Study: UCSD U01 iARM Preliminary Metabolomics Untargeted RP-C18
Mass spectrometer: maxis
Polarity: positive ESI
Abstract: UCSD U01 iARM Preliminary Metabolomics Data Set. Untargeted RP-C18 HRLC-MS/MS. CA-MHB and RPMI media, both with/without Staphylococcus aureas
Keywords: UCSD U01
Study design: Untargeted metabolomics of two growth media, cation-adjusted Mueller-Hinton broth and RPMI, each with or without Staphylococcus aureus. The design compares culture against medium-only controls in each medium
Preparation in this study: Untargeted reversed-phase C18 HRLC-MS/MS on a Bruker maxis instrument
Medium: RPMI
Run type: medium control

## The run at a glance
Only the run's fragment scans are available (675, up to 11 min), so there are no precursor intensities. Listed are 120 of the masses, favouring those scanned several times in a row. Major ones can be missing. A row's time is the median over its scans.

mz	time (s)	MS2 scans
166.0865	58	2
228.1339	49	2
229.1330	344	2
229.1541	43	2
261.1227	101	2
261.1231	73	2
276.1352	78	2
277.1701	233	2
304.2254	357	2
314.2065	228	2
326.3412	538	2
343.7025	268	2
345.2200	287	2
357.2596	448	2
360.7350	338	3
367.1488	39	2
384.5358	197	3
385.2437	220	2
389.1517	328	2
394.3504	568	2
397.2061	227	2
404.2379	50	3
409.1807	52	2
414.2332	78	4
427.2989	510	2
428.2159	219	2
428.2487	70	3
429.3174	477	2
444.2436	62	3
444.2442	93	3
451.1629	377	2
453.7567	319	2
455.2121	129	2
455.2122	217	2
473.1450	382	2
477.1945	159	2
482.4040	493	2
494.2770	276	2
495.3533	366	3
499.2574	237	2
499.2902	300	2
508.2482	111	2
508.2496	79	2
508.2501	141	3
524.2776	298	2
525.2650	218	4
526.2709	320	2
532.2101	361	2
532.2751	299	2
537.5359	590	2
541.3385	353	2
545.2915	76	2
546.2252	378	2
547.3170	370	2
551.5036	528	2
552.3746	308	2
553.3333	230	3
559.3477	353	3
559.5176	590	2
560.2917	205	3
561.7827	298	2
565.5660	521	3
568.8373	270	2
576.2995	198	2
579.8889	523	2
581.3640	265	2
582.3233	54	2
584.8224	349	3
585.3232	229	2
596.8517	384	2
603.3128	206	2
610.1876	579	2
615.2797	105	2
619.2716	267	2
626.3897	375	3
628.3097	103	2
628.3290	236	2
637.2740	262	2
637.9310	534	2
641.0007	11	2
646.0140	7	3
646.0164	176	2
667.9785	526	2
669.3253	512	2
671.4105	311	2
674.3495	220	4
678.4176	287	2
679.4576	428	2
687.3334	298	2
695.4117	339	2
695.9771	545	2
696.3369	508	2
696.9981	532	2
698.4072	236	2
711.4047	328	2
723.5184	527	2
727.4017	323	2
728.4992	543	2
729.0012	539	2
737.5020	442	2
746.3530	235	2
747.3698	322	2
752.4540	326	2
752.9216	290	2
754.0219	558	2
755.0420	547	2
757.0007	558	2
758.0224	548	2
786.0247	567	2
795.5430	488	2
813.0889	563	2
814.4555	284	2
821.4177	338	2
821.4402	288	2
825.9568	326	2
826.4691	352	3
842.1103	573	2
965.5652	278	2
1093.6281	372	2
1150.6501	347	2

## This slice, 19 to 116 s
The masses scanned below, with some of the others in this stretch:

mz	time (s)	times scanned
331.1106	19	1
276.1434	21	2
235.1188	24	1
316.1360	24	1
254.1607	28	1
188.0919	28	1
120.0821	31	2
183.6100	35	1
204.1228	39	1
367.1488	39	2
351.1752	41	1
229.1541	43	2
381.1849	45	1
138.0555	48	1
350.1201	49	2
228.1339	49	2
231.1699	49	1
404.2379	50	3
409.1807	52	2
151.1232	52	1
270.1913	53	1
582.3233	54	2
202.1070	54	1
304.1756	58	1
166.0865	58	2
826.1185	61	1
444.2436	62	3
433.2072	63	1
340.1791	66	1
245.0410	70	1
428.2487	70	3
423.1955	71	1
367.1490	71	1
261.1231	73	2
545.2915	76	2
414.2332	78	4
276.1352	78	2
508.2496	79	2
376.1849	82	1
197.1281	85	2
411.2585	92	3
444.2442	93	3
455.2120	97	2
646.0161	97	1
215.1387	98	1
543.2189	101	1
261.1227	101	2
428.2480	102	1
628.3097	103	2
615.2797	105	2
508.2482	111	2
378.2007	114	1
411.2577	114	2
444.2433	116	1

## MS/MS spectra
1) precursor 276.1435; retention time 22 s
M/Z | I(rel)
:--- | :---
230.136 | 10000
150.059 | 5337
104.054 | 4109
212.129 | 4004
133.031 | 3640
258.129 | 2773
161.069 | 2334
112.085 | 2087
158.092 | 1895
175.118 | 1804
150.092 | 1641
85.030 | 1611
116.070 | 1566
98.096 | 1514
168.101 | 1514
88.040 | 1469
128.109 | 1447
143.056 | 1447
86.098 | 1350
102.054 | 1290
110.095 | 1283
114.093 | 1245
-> Best ion formula, uncertain: C12H22NO6+.

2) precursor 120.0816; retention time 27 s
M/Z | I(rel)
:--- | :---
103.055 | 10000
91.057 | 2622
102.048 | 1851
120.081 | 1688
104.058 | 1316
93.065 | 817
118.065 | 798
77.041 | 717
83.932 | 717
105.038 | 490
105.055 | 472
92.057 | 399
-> Ion formula C8H10N+; adduct and structure open. This scan alone may not settle the call. Confidence 0.97.
Fragment ions: 77.041: C6H5+ loss of C2H5N | 103.055: C8H7+ loss of NH3 | 120.081: precursor

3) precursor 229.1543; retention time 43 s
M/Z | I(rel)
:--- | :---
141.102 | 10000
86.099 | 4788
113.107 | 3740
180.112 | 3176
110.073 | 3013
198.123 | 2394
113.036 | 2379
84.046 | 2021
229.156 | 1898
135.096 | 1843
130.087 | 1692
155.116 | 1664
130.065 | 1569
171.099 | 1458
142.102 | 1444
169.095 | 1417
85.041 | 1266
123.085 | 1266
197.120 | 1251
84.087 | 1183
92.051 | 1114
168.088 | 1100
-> Ion formula C11H21N2O3+; adduct and structure open. This scan alone may not settle the call.

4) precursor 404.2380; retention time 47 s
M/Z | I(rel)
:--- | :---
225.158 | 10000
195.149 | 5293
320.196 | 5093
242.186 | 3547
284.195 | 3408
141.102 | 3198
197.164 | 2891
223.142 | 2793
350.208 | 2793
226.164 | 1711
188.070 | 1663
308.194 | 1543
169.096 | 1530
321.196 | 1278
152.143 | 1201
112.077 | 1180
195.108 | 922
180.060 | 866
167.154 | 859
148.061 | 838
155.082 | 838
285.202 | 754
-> Losses from the precursor: 3 H2O to 350.208, C6H10O5 to 242.186.

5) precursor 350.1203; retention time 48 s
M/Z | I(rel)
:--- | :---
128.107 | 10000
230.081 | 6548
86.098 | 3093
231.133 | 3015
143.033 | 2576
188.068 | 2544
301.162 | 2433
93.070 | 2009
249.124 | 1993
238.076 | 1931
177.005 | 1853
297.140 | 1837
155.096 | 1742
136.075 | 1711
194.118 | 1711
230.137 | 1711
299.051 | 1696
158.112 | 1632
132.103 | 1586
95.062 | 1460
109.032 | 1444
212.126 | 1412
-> Losses from the precursor: C6H10O5 to 188.068. Low-mass fragments fit 95.062 C5H7N2+, 86.098 C5H12N+.

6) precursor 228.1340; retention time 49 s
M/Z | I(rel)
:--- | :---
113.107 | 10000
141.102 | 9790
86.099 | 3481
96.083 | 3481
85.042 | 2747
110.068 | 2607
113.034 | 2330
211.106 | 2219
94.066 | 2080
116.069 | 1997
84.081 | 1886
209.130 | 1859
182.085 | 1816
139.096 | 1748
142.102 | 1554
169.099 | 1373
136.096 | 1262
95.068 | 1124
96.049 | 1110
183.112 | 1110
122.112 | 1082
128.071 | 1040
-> Likely formula C10H17N3O3 ([M+H]+, ion C10H18N3O3+). Confidence 0.89.
Possible structures for C10H17N3O3 [M+H]+ (probability): CC(C)CC1NC(=O)C(CC(N)=O)NC1=O, p=0.13 | Cordycedipeptide A, CCC(C)C1NC(=O)C(CC(N)=O)NC1=O, p=0.13 | something else, p=0.74
Fragment ions: 84.081: C5H10N+ | 85.042: C3H5N2O+ | 94.066: C6H8N+ | 113.034: C4H5N2O2+ | 113.107: C6H13N2+ | 116.069: C5H10NO2+ | 128.071: C6H10NO2+ | 136.096: C5H14NO3+ loss of C5H4N2 | 141.102: C7H13N2O+ loss of C3H5NO2 | 169.099: C8H13N2O2+ loss of C2H5NO | 183.112: C9H15N2O2+ loss of CH3NO | 211.106: C10H15N2O3+ loss of NH3

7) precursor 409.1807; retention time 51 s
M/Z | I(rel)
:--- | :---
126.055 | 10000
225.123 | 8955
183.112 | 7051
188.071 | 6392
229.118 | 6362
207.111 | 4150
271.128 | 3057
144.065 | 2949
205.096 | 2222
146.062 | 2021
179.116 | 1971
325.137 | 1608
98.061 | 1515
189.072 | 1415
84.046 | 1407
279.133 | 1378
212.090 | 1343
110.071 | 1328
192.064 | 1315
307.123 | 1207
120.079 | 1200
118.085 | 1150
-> Losses from the precursor: C6H12O6 to 229.118. Low-mass fragments fit 118.085 C5H12NO2+, 84.046 C4H6NO+. Ranked ion formulas (unconfirmed): C16H29N2O10+ 0.20.

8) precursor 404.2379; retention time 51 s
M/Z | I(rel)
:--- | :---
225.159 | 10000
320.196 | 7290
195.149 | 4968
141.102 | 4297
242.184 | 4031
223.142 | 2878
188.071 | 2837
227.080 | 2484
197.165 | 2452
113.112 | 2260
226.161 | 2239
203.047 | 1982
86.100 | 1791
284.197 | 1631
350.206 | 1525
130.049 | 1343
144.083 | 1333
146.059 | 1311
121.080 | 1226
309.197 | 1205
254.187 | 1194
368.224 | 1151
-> Losses from the precursor: 3 H2O to 350.206, C6H10O5 to 242.184.

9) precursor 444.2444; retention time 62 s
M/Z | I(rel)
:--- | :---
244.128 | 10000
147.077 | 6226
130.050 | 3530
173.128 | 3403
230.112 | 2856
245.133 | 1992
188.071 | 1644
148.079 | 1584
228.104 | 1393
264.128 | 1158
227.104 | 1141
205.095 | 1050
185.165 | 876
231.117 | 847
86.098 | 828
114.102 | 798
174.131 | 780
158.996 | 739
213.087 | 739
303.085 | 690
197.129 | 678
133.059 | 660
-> Likely formula C19H33N5O7 ([M+H]+, ion C19H34N5O7+). Confidence 0.90.
Possible structures for C19H33N5O7 [M+H]+ (probability): CCC(C)C(NC(=O)C(N)CO)C(=O)N1CCCC1C(=O)NC(CCC(N)=O)C(=O)O (in silico), p=0.07 | CC(C)CC(NC(=O)C(N)CO)C(=O)N1CCCC1C(=O)NC(CCC(N)=O)C(=O)O (in silico), p=0.05 | something else, p=0.88
Fragment ions: 86.098: C5H12N+ | 114.102: C5H12N3+ | 130.050: C5H8NO3+ | 147.077: C5H11N2O3+ | 173.128: C8H17N2O2+ | 185.165: C10H21N2O+ | 188.071: C11H10NO2+ | 197.129: C10H17N2O2+ | 205.095: C6H13N4O4+ | 213.087: C9H13N2O4+ | 227.104: C10H15N2O4+ | 228.104: C14H14NO2+ | 264.128: C8H18N5O5+

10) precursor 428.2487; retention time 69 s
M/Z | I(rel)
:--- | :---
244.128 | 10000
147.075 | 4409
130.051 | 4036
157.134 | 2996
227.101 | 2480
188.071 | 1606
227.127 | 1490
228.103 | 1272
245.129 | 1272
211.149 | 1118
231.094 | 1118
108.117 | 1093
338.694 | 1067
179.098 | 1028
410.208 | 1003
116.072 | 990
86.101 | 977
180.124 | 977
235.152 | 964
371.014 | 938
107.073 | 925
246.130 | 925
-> Likely formula C19H33N5O6 ([M+H]+, ion C19H34N5O6+). This scan alone may not settle the call. Confidence 0.87.
Possible structures for C19H33N5O6 [M+H]+ (probability): CC(C)CC(NC(=O)C(C)N)C(=O)N1CCCC1C(=O)NC(CCC(N)=O)C(=O)O (in silico), p=0.11 | CCC(C)C(NC(=O)C(C)N)C(=O)N1CCCC1C(=O)NC(CCC(N)=O)C(=O)O (in silico), p=0.06 | something else, p=0.83
Fragment ions: 116.072: C5H10NO2+ | 130.051: C5H8NO3+ | 157.134: C8H17N2O+ | 188.071: C11H10NO2+ | 211.149: C16H19+ | 227.101: C5H15N4O6+ | 228.103: C14H14NO2+ | 231.094: C16H11N2+ | 235.152: C11H23O5+

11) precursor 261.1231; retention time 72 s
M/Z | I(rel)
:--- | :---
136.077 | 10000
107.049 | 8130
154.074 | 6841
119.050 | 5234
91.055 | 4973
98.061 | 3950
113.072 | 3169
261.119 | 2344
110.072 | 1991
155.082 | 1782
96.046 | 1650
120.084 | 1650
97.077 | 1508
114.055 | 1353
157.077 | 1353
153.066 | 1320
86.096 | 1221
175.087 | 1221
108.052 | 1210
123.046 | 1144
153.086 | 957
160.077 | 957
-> Likely cyclo(tyrosyl-prolyl), O=C1NC(Cc2ccc(O)cc2)C(=O)N2CCCC12 or a close isomer (C14H16N2O3, [M+H]+). Confidence 0.82.
Fragment ions: 86.096: C5H12N+ | 91.055: C7H7+ | 96.046: C5H6NO+ | 97.077: C5H9N2+ | 98.061: C5H8NO+ | 107.049: C7H7O+ | 113.072: C5H9N2O+ | 114.055: C5H8NO2+ | 119.050: C8H7O+ | 123.046: C7H7O2+ | 136.077: C8H10NO+ | 153.066: C7H9N2O2+ | 155.082: C7H11N2O2+ | 157.077: C10H9N2+ | 160.077: C10H10NO+ | 175.087: C10H11N2O+ loss of C4H6O2

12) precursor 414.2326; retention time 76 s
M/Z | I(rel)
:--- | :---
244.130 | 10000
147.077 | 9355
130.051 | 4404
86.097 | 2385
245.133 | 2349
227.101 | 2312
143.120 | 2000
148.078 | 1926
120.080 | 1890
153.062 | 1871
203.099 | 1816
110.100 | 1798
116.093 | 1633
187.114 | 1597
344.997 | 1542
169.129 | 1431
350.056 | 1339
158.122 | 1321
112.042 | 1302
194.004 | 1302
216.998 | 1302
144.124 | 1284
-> Likely formula C18H31N5O6 ([M+H]+, ion C18H32N5O6+). Confidence 0.87. Likely class: Polypeptides. This scan alone may not settle the call.
Possible structures for C18H31N5O6 [M+H]+ (probability): CCC(C)C(NC(=O)CN)C(=O)N1CCCC1C(=O)NC(CCC(N)=O)C(=O)O (in silico), p=0.09 | CC(C)CC(NC(=O)CN)C(=O)N1CCCC1C(=O)NC(CCC(N)=O)C(=O)O (in silico), p=0.08 | something else, p=0.83
Fragment ions: 86.097: C5H12N+ | 120.080: C8H10N+ | 130.051: C5H8NO3+ | 143.120: C7H15N2O+ | 144.124: C5H14N5+ | 147.077: C5H11N2O3+ | 187.114: C13H15O+ | 244.130: C10H18N3O4+

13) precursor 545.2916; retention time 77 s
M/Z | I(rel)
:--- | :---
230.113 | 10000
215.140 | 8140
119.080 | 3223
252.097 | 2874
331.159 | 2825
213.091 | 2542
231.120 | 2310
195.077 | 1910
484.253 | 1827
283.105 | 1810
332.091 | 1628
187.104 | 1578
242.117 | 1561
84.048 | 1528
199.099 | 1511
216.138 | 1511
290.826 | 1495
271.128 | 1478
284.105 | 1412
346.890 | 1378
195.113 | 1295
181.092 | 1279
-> Likely formula C23H40N6O9 ([M+H]+, ion C23H41N6O9+). This scan alone may not settle the call. Confidence 0.91.
Possible structures for C23H40N6O9 [M+H]+ (probability): CC(C)C(NC(=O)C1CCCN1C(=O)C(NC(=O)C(CCC(N)=O)NC(=O)C(N)C(C)O)C(C)O)C(=O)O (in silico), p=0.19 | something else, p=0.81
Fragment ions: 181.092: C4H13N4O4+ | 195.077: C9H11N2O3+ | 195.113: C10H15N2O2+ | 215.140: C10H19N2O3+ | 216.138: C14H18NO+

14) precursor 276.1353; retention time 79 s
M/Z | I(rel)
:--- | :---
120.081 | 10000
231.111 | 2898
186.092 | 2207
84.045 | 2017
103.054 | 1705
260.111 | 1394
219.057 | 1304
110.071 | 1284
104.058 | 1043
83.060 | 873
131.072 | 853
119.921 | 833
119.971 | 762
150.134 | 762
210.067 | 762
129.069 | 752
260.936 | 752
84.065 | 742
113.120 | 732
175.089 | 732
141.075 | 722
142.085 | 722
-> Likely formula C14H17N3O3 ([M+H]+, ion C14H18N3O3+). This scan alone may not settle the call. Confidence 0.74.
Fragment ions: 83.060: C4H7N2+ | 84.045: C4H6NO+ | 103.054: C8H7+ | 110.071: C5H8N3+ | 120.081: C8H10N+ | 129.069: C10H9+ | 131.072: C6H11O3+ | 175.089: C10H11N2O+ | 186.092: C12H12NO+ loss of C2H6N2O2 | 210.067: C12H8N3O+

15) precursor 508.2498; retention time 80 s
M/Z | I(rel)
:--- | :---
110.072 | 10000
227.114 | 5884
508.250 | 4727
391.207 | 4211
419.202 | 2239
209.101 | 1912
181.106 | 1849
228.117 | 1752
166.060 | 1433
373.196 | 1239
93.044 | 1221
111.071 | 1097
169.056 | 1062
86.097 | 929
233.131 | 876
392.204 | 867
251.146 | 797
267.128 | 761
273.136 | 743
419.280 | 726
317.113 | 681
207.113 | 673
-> Likely formula C22H33N7O7 ([M+H]+, ion C22H34N7O7+). Confidence 0.86.
Possible structures for C22H33N7O7 [M+H]+ (probability): CC(C)CC(NC(=O)CNC(=O)C1CCC(=O)N1)C(=O)NC(Cc1cnc[nH]1)C(=O)NC(C)C(=O)O (in silico), p=0.07 | CCC(C)C(NC(=O)CNC(=O)C1CCC(=O)N1)C(=O)NC(Cc1cnc[nH]1)C(=O)NC(C)C(=O)O (in silico), p=0.05 | something else, p=0.88
Fragment ions: 86.097: C5H12N+ | 93.044: C5H5N2+ | 110.072: C5H8N3+ | 207.113: C11H15N2O2+ | 419.202: C19H27N6O5+ loss of C3H7NO2 | 508.250: precursor

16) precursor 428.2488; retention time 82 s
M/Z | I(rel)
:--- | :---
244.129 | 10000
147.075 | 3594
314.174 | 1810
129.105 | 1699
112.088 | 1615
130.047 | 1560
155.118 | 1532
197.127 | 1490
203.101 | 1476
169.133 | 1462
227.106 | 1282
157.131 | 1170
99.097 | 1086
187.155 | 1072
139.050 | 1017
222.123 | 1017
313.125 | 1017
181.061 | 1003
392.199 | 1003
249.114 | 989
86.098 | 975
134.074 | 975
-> Low-mass fragments fit 147.075 C5H11N2O3+, 86.098 C5H12N+.

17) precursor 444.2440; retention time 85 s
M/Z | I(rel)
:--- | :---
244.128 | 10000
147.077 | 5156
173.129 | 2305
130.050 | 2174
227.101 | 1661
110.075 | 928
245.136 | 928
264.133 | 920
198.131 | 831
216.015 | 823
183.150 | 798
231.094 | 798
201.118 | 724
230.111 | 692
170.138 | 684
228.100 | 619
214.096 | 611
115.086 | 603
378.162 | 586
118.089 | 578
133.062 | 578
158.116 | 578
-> Likely formula C19H33N5O7 ([M+H]+, ion C19H34N5O7+). This scan alone may not settle the call. Confidence 0.78.
Fragment ions: 115.086: C5H11N2O+ | 130.050: C5H8NO3+ | 133.062: C4H9N2O3+ | 147.077: C5H11N2O3+ | 173.129: C8H17N2O2+ | 183.150: C10H19N2O+ | 198.131: C14H16N+ | 228.100: C9H14N3O4+

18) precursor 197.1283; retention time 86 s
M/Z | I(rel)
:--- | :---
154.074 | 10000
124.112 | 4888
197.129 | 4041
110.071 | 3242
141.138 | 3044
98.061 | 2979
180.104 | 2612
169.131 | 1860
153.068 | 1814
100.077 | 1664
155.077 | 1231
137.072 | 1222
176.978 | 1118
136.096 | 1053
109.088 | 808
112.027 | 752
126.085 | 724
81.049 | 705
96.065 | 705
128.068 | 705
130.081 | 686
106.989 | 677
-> Likely formula C10H16N2O2 ([M+H]+, ion C10H17N2O2+). Confidence 0.74.
Possible structures for C10H16N2O2 [M+H]+ (probability): CCCC1NC(=O)C2CCCN2C1=O, p=0.19 | 3-propan-2-yl-1-prop-2-enylpiperazine-2,5-dione, C=CCN1CC(=O)NC(C(C)C)C1=O, p=0.04 | something else, p=0.77
Fragment ions: 98.061: C5H8NO+ loss of C5H9NO | 100.077: C5H10NO+ loss of C5H7NO | 124.112: C8H14N+ loss of C2H3NO2 | 137.072: C7H9N2O+ loss of C3H8O | 141.138: C8H17N2+ loss of C2O2 | 153.068: C7H9N2O2+ loss of C3H8 | 180.104: C10H14NO2+ loss of NH3 | 197.129: precursor

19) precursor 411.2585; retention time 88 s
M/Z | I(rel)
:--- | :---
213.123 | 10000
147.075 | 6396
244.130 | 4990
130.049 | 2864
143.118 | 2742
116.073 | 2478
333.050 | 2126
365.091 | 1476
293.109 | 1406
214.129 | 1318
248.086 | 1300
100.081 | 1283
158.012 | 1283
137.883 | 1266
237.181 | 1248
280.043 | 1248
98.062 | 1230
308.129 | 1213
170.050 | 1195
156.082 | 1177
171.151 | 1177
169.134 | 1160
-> [M+H]+ of C20H34N4O5; a weak lead is CC(C)C(N)C(=O)NC(C(=O)N1CCCC1C(=O)N1CCCC1C(=O)O)C(C)C or something close to it. This scan alone may not settle the call. Confidence 0.59.
Fragment ions: 116.073: C5H10NO2+ | 143.118: C7H15N2O+ | 147.075: C5H11N2O3+ | 156.082: C11H10N+ | 169.134: C9H17N2O+ | 171.151: C9H19N2O+ | 213.123: C10H17N2O3+ | 237.181: C10H25N2O4+ | 244.130: C10H18N3O4+

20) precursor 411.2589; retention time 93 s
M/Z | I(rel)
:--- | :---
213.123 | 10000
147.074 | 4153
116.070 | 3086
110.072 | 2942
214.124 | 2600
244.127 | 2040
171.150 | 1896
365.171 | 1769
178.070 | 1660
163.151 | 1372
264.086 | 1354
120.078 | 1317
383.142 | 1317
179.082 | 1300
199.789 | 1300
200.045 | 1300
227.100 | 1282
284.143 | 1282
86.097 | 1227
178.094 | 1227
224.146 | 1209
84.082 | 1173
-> [M+H]+ of C20H34N4O5; a weak lead is CC(C)C(N)C(=O)NC(C(=O)N1CCCC1C(=O)N1CCCC1C(=O)O)C(C)C or something close to it. This scan alone may not settle the call. Confidence 0.69.
Fragment ions: 84.082: C5H10N+ | 86.097: C5H12N+ | 110.072: C5H8N3+ | 116.070: C5H10NO2+ | 171.150: C9H19N2O+ | 179.082: C9H11N2O2+ | 200.045: C10H6N3O2+ | 213.123: C10H17N2O3+ | 224.146: C16H18N+ | 244.127: C10H18N3O4+

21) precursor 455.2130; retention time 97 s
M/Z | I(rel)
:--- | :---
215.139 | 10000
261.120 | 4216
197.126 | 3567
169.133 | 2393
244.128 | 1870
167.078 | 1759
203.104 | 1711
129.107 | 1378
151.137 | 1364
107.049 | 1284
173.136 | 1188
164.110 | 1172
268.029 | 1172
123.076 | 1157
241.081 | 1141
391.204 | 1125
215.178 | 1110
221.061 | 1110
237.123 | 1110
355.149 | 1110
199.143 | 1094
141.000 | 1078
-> Likely formula C20H30N4O8 ([M+H]+, ion C20H31N4O8+). This scan alone may not settle the call. Confidence 0.82.
Possible structures for C20H30N4O8 [M+H]+ (probability): CC(C)C(NC(=O)C1CCCN1C(=O)C(CCC(=O)O)NC(=O)C1CCC(=O)N1)C(=O)O (in silico), p=0.11 | something else, p=0.89
Fragment ions: 107.049: C7H7O+ | 123.076: C3H11N2O3+ | 169.133: C9H17N2O+ | 197.126: C5H17N4O4+ | 199.143: C10H19N2O2+ | 203.104: C8H15N2O4+ | 215.139: C10H19N2O3+ | 221.061: C15H9O2+ | 244.128: C10H18N3O4+ | 261.120: C9H17N4O5+ | 355.149: C16H23N2O7+

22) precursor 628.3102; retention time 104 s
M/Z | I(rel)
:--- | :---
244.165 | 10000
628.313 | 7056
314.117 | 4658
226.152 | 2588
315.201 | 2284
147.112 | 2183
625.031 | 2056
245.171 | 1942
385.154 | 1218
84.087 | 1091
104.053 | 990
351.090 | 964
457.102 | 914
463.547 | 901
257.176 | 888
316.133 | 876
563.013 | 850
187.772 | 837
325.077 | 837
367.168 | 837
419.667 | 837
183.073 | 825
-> Likely formula C27H45N7O8S ([M+H]+, ion C27H46N7O8S+). This scan alone may not settle the call. Confidence 0.86.
Possible structures for C27H45N7O8S [M+H]+ (probability): CSCCC(NC(=O)C(C)NC(=O)C1CCC(=O)N1)C(=O)NC(C)C(=O)N1CCCC1C(=O)NC(CCCCN)C(=O)O (in silico), p=0.16 | something else, p=0.84
Fragment ions: 104.053: C4H10NS+ | 147.112: C6H15N2O2+ | 226.152: C6H20N5O4+ | 244.165: C11H22N3O3+ | 628.313: precursor

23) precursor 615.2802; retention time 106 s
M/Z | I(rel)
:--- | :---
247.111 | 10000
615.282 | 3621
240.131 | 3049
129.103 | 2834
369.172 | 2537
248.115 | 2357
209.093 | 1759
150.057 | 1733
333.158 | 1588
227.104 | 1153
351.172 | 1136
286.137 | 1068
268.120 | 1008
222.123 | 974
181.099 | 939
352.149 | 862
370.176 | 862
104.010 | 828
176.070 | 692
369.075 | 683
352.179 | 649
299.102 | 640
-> Likely formula C26H42N6O9S ([M+H]+, ion C26H43N6O9S+). This scan alone may not settle the call. Confidence 0.87.
Possible structures for C26H42N6O9S [M+H]+ (probability): CSCCC(NC(=O)C1CCCN1C(=O)C(CCC(=O)O)NC(=O)C(CCCCN)NC(=O)C1CCC(=O)N1)C(=O)O (in silico), p=0.19 | something else, p=0.81
Fragment ions: 129.103: C6H13N2O+ | 176.070: C10H10NO2+ | 181.099: C9H13N2O2+ | 209.093: C10H13N2O3+ | 615.282: precursor

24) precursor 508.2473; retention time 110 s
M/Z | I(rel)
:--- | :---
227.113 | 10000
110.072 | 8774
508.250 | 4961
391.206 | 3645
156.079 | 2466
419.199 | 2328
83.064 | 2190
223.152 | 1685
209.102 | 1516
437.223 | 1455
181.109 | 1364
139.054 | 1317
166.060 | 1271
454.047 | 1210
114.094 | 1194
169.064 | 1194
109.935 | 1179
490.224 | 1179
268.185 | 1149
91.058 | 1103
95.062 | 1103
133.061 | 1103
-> Best ion formula, uncertain: C22H34N7O7+. This scan alone may not settle the call. Confidence 0.83.
Fragment ions: 95.062: C5H7N2+ | 110.072: C5H8N3+ | 133.061: C4H9N2O3+ | 139.054: C11H7+ | 223.152: C6H19N6O3+ | 419.199: C20H27N4O6+ loss of C2H7N3O | 508.250: precursor

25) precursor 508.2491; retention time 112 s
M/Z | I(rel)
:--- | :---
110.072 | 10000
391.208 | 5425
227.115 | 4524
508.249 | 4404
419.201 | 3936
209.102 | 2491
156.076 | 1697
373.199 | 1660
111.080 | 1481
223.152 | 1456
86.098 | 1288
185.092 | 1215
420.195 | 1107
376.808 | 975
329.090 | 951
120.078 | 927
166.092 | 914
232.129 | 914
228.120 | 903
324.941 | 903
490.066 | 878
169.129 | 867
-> Likely formula C22H33N7O7 ([M+H]+, ion C22H34N7O7+). This scan alone may not settle the call. Confidence 0.77.
Possible structures for C22H33N7O7 [M+H]+ (probability): CCC(C)C(NC(=O)CNC(=O)C1CCC(=O)N1)C(=O)NC(Cc1cnc[nH]1)C(=O)NC(C)C(=O)O (in silico), p=0.15 | something else, p=0.85
Fragment ions: 86.098: C5H12N+ | 110.072: C5H8N3+ | 111.080: C7H11O+ | 120.078: C3H10N3O2+ | 185.092: C8H13N2O3+ | 223.152: C6H19N6O3+ | 391.208: C18H27N6O4+ | 419.201: C19H27N6O5+ loss of C3H7NO2 | 508.249: precursor

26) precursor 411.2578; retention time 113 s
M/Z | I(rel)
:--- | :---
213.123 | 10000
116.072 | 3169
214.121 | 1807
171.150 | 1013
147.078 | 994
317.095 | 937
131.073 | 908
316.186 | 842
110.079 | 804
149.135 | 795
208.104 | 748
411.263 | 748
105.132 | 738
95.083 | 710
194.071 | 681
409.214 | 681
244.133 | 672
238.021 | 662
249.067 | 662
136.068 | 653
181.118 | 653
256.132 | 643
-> Likely formula C20H34N4O5 ([M+H]+, ion C20H35N4O5+). This scan alone may not settle the call. Confidence 0.75.
Possible structures for C20H34N4O5 [M+H]+ (probability): CC(C)C(N)C(=O)NC(C(=O)N1CCCC1C(=O)N1CCCC1C(=O)O)C(C)C, p=0.36 | something else, p=0.64
Fragment ions: 116.072: C5H10NO2+ | 147.078: C5H11N2O3+ | 149.135: C11H17+ | 171.150: C9H19N2O+ | 181.118: C6H17N2O4+ | 194.071: C12H8N3+ | 213.123: C10H17N2O3+ | 214.121: C9H16N3O3+ | 244.133: C10H18N3O4+ | 256.132: C11H18N3O4+ | 316.186: C14H26N3O5+ loss of C6H9N | 411.263: precursor

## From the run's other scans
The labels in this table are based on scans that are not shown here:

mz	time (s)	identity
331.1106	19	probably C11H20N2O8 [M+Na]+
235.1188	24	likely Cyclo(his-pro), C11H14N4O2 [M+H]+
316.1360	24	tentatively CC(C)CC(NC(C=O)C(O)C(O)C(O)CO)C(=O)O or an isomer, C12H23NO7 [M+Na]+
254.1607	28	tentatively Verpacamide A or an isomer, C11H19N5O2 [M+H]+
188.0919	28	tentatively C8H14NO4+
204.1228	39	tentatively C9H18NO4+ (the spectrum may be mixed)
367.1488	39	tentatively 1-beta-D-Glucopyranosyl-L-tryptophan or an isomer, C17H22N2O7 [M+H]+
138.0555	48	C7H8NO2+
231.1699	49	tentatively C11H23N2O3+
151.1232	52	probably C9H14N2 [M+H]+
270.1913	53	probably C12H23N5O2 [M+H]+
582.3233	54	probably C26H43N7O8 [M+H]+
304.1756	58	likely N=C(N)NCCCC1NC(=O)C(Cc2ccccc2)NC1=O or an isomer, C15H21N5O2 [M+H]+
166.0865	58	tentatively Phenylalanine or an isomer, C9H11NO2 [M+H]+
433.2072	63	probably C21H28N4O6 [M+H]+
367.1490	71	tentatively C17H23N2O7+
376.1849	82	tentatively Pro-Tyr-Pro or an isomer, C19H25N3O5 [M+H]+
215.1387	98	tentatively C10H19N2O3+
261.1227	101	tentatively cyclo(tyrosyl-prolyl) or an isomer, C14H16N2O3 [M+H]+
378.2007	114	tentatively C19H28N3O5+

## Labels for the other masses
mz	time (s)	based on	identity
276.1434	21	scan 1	tentatively C12H22NO6+
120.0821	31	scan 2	probably C8H10N+
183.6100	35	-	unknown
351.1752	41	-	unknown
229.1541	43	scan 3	probably C11H21N2O3+
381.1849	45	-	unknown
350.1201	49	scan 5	unknown
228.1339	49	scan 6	probably C10H17N3O3 [M+H]+
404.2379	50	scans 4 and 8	unknown
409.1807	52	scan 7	unknown
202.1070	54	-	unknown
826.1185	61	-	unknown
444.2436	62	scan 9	probably C19H33N5O7 [M+H]+
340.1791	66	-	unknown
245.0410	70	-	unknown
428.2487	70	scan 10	probably C19H33N5O6 [M+H]+
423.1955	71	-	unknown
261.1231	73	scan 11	likely cyclo(tyrosyl-prolyl) or an isomer, C14H16N2O3 [M+H]+
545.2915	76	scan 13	probably C23H40N6O9 [M+H]+
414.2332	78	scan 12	probably C18H31N5O6 [M+H]+
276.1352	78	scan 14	probably C14H17N3O3 [M+H]+
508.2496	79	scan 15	probably C22H33N7O7 [M+H]+
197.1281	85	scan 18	probably C10H16N2O2 [M+H]+
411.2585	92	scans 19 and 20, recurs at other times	tentatively CC(C)C(N)C(=O)NC(C(=O)N1CCCC1C(=O)N1CCCC1C(=O)O)C(C)C or an isomer, C20H34N4O5 [M+H]+ (perhaps background, or a peak's tail)
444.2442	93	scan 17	probably C19H33N5O7 [M+H]+
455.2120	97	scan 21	probably C20H30N4O8 [M+H]+
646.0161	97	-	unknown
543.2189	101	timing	probably [2M+Na]+ of the molecule that gives 261.1227 (tentatively cyclo(tyrosyl-prolyl) or an isomer)
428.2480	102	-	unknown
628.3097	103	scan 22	probably C27H45N7O8S [M+H]+
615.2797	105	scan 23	probably C26H42N6O9S [M+H]+
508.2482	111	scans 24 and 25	probably C22H33N7O7 [M+H]+
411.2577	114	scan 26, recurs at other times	probably C20H34N4O5 [M+H]+ (perhaps background, or a peak's tail)
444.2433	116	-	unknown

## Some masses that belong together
- At 101 s, 2 masses probably come from one molecule, tentatively cyclo(tyrosyl-prolyl) or an isomer (C14H16N2O3): 261.1227 [M+H]+ and 543.2189 [2M+Na]+.